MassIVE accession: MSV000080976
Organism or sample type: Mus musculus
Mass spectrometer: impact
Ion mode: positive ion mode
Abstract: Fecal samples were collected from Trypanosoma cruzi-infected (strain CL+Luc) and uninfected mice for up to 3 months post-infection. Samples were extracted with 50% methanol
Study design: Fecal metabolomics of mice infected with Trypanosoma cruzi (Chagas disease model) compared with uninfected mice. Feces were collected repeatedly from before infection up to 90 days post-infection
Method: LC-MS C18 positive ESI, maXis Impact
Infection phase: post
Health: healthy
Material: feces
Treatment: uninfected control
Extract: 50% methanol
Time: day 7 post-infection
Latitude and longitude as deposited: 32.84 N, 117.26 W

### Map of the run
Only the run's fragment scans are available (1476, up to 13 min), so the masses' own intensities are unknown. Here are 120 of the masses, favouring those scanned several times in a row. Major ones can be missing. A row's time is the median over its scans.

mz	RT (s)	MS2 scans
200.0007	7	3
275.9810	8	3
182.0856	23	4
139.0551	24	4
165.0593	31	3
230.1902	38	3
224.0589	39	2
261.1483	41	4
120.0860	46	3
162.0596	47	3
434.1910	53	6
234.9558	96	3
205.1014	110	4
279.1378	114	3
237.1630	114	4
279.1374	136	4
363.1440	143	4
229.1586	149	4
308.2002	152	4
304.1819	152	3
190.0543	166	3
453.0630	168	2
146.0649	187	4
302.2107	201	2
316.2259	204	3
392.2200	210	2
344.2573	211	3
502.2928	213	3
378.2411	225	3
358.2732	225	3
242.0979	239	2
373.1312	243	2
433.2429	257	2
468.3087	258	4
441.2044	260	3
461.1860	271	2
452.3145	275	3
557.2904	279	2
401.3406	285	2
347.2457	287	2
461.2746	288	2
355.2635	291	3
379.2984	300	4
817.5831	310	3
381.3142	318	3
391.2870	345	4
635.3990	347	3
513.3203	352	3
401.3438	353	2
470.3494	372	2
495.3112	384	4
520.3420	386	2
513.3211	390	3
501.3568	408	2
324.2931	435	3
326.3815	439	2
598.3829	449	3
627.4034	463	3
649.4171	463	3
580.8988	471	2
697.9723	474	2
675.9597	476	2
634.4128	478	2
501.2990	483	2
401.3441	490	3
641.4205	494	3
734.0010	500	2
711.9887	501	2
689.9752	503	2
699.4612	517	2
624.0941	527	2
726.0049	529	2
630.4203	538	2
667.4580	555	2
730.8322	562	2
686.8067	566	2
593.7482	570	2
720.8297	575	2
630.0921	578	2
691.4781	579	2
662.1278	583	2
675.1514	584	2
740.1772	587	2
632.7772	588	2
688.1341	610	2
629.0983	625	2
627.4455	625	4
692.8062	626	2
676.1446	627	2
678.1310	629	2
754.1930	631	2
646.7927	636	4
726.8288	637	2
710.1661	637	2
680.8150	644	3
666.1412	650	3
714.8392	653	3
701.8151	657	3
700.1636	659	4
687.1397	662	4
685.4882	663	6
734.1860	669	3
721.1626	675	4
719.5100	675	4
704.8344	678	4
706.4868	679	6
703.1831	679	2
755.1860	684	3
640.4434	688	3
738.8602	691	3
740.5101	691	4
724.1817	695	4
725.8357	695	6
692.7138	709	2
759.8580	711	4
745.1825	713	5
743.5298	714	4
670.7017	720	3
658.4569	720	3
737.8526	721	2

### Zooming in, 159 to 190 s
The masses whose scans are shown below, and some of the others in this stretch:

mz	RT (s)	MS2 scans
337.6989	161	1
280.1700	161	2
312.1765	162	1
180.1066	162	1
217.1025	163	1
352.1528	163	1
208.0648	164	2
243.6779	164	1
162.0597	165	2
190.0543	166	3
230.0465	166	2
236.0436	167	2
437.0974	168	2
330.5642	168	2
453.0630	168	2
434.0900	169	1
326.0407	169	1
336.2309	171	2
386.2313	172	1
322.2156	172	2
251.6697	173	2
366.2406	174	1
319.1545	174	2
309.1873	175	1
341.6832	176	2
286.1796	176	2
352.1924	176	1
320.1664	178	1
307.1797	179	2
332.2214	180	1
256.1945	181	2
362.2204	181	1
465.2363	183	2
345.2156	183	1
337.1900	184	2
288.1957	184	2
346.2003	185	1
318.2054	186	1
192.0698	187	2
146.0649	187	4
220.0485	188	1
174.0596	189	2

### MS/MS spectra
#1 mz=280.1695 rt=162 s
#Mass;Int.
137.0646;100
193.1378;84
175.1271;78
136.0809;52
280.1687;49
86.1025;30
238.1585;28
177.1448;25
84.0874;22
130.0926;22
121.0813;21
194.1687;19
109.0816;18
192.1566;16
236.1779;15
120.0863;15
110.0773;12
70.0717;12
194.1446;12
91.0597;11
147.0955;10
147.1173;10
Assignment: Ion formula probably C14H22N3O3+. This scan alone may not settle the call. Much of the strong signal is not assigned to this ion.

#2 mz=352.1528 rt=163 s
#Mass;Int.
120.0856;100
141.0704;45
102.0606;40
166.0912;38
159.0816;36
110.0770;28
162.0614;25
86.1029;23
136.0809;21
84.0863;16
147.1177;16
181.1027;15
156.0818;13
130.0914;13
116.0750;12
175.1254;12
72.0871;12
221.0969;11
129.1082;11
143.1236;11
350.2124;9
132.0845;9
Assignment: Likely formula C16H21N3O6 ([M+H]+, ion C16H22N3O6+).

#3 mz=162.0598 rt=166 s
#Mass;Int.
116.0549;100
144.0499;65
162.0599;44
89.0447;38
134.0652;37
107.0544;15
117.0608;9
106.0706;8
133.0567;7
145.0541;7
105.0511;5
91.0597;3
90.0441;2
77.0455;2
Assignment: Likely formula C6H11NO2S ([M+H]+, ion C6H12NO2S+). This scan alone may not settle the call.
Annotated peaks: m/z 162.0599 C6H12NO2S+ (precursor); m/z 144.0499 C6H10NOS+ loss of H2O; m/z 134.0652 C5H12NOS+ loss of CO; m/z 116.0549 C5H10NS+ loss of CH2O2; m/z 107.0544 C4H11OS+ loss of C2HNO; m/z 106.0706 C4H12NS+ loss of C2O2

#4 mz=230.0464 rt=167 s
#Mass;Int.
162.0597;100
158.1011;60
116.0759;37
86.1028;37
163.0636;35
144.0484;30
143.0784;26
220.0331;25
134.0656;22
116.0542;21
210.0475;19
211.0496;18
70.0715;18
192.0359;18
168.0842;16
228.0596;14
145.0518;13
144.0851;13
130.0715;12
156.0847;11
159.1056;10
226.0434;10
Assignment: Ion formula probably C7H13NNaO4S+. This ion alone may not settle the call. Much of the strong signal is not assigned to this ion.

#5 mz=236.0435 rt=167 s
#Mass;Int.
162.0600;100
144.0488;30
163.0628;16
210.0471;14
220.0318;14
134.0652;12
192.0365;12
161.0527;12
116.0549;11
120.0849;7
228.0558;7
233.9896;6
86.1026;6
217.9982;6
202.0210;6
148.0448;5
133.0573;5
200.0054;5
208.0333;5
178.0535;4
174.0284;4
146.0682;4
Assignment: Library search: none. Candidate ion formulas, none certain: C8H14NO3S2+ 0.12.

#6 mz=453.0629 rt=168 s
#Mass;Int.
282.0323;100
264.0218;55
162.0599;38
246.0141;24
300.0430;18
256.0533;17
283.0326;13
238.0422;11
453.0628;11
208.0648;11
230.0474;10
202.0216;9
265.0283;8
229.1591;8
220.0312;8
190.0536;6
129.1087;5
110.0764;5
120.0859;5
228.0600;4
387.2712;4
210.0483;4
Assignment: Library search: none. Candidate ion formulas, none certain: C18H17N2O10S+ 0.22.

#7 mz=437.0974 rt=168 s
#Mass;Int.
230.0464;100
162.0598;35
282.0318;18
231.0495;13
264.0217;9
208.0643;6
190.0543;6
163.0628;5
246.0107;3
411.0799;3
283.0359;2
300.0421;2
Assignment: Ion formula probably C20H18N2NaO8+.
Annotated peaks: m/z 230.0464 C12H8NO4+

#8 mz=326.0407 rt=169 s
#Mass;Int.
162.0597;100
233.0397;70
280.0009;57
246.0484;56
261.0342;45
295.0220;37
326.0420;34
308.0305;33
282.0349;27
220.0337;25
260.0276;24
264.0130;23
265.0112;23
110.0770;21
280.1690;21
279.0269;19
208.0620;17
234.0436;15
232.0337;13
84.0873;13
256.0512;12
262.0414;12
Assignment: The ion is C11H12N5O3S2+.

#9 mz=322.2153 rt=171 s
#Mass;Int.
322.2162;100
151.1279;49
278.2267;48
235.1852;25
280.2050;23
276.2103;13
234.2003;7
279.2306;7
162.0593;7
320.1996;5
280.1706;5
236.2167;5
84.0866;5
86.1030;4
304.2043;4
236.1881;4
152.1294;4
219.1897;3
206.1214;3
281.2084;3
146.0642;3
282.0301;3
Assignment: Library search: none. No formula scored well. Mass differences fit C2H2O to 280.2050, C3H6 to 280.1706, CO2 to 278.2267, CH2O2 to 276.2103.

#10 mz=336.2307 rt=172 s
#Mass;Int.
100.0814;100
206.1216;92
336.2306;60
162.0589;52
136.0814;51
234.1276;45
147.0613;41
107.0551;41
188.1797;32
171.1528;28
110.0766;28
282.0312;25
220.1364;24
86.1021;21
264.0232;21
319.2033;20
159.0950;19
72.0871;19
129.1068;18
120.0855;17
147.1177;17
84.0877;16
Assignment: Ion formula probably C18H30N3O3+. This scan alone may not settle the call. Much of the strong signal is not assigned to this ion.

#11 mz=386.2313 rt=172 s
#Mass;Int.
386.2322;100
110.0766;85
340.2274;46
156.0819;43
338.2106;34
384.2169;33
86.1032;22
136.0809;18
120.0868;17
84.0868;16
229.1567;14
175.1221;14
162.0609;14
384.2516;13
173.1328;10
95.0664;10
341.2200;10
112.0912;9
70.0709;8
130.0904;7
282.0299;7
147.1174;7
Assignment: Ion formula probably C18H32N3O6+. This scan alone may not settle the call.

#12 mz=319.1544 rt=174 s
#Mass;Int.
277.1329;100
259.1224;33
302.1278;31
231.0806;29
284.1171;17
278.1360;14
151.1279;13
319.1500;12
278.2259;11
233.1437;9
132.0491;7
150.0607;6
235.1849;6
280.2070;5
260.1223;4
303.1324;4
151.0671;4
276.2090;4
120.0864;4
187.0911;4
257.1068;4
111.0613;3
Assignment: Ion formula probably C14H19N6O3+. This scan alone may not settle the call.
Annotated peaks: m/z 319.1500 C14H19N6O3+ (precursor); m/z 302.1278 C14H16N5O3+ loss of NH3; m/z 284.1171 C14H14N5O2+ loss of H2O + NH3; m/z 277.1329 C13H17N4O3+ loss of CH2N2; m/z 259.1224 C13H15N4O2+ loss of CH4N2O

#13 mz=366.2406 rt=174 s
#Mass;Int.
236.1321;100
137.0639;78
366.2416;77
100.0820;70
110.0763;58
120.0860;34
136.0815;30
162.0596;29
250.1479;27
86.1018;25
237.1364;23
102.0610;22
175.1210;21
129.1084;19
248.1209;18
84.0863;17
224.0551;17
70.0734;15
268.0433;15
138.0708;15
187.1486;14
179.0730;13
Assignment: Likely formula C19H31N3O4 ([M+H]+, ion C19H32N3O4+). Much of the strong signal is not assigned to this ion.

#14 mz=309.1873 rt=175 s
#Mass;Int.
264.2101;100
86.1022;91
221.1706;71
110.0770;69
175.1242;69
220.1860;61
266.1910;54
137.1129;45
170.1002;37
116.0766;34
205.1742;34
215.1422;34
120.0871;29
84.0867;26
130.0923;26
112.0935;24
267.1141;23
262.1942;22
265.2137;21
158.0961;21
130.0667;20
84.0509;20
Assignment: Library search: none. No formula scored well. By mass alone: 130.0667 C9H8N+.

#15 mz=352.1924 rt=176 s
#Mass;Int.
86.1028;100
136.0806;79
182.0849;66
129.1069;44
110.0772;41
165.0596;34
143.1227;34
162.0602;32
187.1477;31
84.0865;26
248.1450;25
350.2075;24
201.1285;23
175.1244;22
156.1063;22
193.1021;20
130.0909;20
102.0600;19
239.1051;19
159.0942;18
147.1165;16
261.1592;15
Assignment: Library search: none. No formula scored well.

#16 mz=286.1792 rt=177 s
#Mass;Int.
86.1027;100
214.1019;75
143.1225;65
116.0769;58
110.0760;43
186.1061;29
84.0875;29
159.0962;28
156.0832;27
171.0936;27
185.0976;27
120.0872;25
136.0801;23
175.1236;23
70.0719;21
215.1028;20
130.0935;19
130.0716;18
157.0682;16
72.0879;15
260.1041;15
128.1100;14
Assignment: Likely formula C13H23N3O4 ([M+H]+, ion C13H24N3O4+). Much of the strong signal is not assigned to this ion.

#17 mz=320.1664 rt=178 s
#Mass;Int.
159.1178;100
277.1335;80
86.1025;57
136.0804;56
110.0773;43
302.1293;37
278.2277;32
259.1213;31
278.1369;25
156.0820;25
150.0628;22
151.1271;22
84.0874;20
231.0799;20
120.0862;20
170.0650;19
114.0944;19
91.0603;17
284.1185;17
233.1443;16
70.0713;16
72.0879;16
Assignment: Likely formula C13H25N3O4S ([M+H]+, ion C13H26N3O4S+). This scan alone may not settle the call.
Annotated peaks: m/z 231.0799 C9H15N2O3S+ loss of C4H11NO; m/z 170.0650 C8H12NOS+; m/z 159.1178 C12H15+; m/z 156.0820 C11H10N+; m/z 136.0804 C5H14NOS+; m/z 120.0862 C5H14NS+

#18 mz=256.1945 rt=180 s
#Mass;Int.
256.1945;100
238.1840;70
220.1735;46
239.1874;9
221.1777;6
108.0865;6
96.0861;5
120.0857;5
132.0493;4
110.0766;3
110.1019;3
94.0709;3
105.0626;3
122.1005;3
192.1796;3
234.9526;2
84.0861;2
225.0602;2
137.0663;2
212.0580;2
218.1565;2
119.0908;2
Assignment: Ion formula probably C14H26NO3+. This scan alone may not settle the call.

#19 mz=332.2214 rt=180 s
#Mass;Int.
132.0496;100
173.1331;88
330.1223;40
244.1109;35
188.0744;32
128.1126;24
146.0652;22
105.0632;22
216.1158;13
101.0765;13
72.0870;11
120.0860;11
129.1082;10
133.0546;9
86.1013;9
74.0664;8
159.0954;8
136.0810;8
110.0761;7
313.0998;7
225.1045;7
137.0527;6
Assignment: Likely formula C15H29N3O5 ([M+H]+, ion C15H30N3O5+). Much of the strong signal is not assigned to this ion.

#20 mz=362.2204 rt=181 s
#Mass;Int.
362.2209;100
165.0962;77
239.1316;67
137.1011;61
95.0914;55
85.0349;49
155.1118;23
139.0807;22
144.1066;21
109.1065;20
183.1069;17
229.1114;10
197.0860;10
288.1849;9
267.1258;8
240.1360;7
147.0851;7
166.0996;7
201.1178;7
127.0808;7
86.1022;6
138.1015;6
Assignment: Ion formula probably C17H32NO7+. Much of the strong signal is not assigned to this ion.

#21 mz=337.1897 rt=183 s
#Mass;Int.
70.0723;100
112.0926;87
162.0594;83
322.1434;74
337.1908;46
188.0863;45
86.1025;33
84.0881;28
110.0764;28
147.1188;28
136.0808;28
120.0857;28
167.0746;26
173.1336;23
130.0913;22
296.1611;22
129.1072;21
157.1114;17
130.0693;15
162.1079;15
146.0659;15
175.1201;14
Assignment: Ion formula probably C16H25N4O4+. This scan alone may not settle the call. Much of the strong signal is not assigned to this ion.

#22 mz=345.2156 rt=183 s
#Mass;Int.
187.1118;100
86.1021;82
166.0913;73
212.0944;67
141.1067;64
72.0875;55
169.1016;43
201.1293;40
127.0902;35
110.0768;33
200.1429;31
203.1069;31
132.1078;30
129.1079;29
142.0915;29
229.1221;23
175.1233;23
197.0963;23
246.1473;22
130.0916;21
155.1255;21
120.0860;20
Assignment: Likely formula C15H28N4O5 ([M+H]+, ion C15H29N4O5+). Much of the strong signal is not assigned to this ion.

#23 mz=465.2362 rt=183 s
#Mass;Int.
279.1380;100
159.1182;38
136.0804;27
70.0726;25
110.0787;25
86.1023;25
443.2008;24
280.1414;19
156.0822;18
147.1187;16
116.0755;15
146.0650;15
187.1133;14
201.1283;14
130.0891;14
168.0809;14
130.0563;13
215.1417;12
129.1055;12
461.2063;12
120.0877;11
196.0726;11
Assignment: Likely formula C22H32N4O7 ([M+H]+, ion C22H33N4O7+).

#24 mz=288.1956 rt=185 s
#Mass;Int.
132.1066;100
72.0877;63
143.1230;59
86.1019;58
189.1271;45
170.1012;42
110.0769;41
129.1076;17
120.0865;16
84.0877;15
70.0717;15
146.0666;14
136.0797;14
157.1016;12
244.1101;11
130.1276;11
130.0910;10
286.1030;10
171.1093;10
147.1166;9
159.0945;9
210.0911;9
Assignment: Ion formula probably C13H26N3O4+. This scan alone may not settle the call. Much of the strong signal is not assigned to this ion.

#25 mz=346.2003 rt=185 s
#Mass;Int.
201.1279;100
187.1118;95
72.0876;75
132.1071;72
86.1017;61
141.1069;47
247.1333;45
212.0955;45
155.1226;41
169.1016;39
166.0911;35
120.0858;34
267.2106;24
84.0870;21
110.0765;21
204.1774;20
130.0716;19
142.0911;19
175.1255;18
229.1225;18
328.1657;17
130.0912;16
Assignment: Ion formula probably C15H28N3O6+. Much of the strong signal is not assigned to this ion.

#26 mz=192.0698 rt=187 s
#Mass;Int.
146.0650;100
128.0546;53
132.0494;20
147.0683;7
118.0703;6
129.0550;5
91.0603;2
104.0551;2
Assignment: [M+H]+ of C7H13NO3S; best candidate, uncertain: N-acetyl-dl-methionine, CSCCC(NC(C)=O)C(=O)O. Likely class: Carboxylic acids and derivatives.
Structure candidates for C7H13NO3S [M+H]+, most likely first: 52% N-acetyl-dl-methionine, CSCCC(NC(C)=O)C(=O)O; 5% CC(=O)CNC(CCS)C(=O)O; 43% not listed
Annotated peaks: m/z 146.0650 C6H12NOS+ loss of CH2O2; m/z 132.0494 C5H10NOS+ loss of C2H4O2; m/z 128.0546 C6H10NS+ loss of CH2O2 + H2O; m/z 118.0703 C5H12NS+ loss of C2H2O3

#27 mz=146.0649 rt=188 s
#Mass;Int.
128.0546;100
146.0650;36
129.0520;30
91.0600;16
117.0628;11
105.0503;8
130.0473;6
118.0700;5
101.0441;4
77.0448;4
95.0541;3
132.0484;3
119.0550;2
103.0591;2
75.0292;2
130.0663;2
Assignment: Likely formula C6H11NOS ([M+H]+, ion C6H12NOS+). This scan alone may not settle the call.
Annotated peaks: m/z 146.0650 C6H12NOS+ (precursor); m/z 128.0546 C6H10NS+ loss of H2O; m/z 118.0700 C5H12NS+ loss of CO

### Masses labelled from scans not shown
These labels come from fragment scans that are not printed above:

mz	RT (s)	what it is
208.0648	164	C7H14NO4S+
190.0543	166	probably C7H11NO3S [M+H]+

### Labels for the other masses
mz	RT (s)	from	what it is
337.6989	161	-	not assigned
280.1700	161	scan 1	tentatively C14H22N3O3+ (the spectrum may be mixed)
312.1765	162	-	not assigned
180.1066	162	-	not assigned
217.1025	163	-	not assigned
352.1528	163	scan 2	probably C16H21N3O6 [M+H]+
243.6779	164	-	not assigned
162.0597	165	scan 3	probably C6H11NO2S [M+H]+
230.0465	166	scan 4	tentatively C7H13NNaO4S+ (the spectrum may be mixed)
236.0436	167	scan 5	not assigned
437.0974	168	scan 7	tentatively C20H18N2NaO8+
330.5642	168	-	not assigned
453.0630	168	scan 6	not assigned
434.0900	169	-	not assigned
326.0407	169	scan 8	probably C11H12N5O3S2+
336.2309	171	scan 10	tentatively C18H30N3O3+ (the spectrum may be mixed)
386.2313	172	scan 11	tentatively C18H32N3O6+
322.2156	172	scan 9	not assigned
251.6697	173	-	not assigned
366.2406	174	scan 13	probably C19H31N3O4 [M+H]+ (the spectrum may be mixed)
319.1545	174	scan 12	tentatively C14H19N6O3+
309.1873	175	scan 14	not assigned
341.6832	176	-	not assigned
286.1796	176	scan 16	probably C13H23N3O4 [M+H]+ (the spectrum may be mixed)
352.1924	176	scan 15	not assigned
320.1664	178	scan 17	probably C13H25N3O4S [M+H]+
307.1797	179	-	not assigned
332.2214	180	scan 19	probably C15H29N3O5 [M+H]+ (the spectrum may be mixed)
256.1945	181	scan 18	tentatively C14H26NO3+
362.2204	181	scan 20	tentatively C17H32NO7+ (the spectrum may be mixed)
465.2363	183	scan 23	probably C22H32N4O7 [M+H]+
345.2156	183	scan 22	probably C15H28N4O5 [M+H]+ (the spectrum may be mixed)
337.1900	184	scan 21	tentatively C16H25N4O4+ (the spectrum may be mixed)
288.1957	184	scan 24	tentatively C13H26N3O4+ (the spectrum may be mixed)
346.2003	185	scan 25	tentatively C15H28N3O6+ (the spectrum may be mixed)
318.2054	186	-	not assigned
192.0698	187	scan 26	tentatively N-acetyl-dl-methionine, C7H13NO3S [M+H]+
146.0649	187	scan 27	probably C6H11NOS [M+H]+
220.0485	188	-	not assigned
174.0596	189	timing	probably [M+H-H2O]+ of the molecule that gives 192.0698 (tentatively N-acetyl-dl-methionine)

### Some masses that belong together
- At 187 s, 2 masses probably come from one molecule, tentatively N-acetyl-dl-methionine (C7H13NO3S): 192.0698 [M+H]+ and 174.0596 [M+H-H2O]+.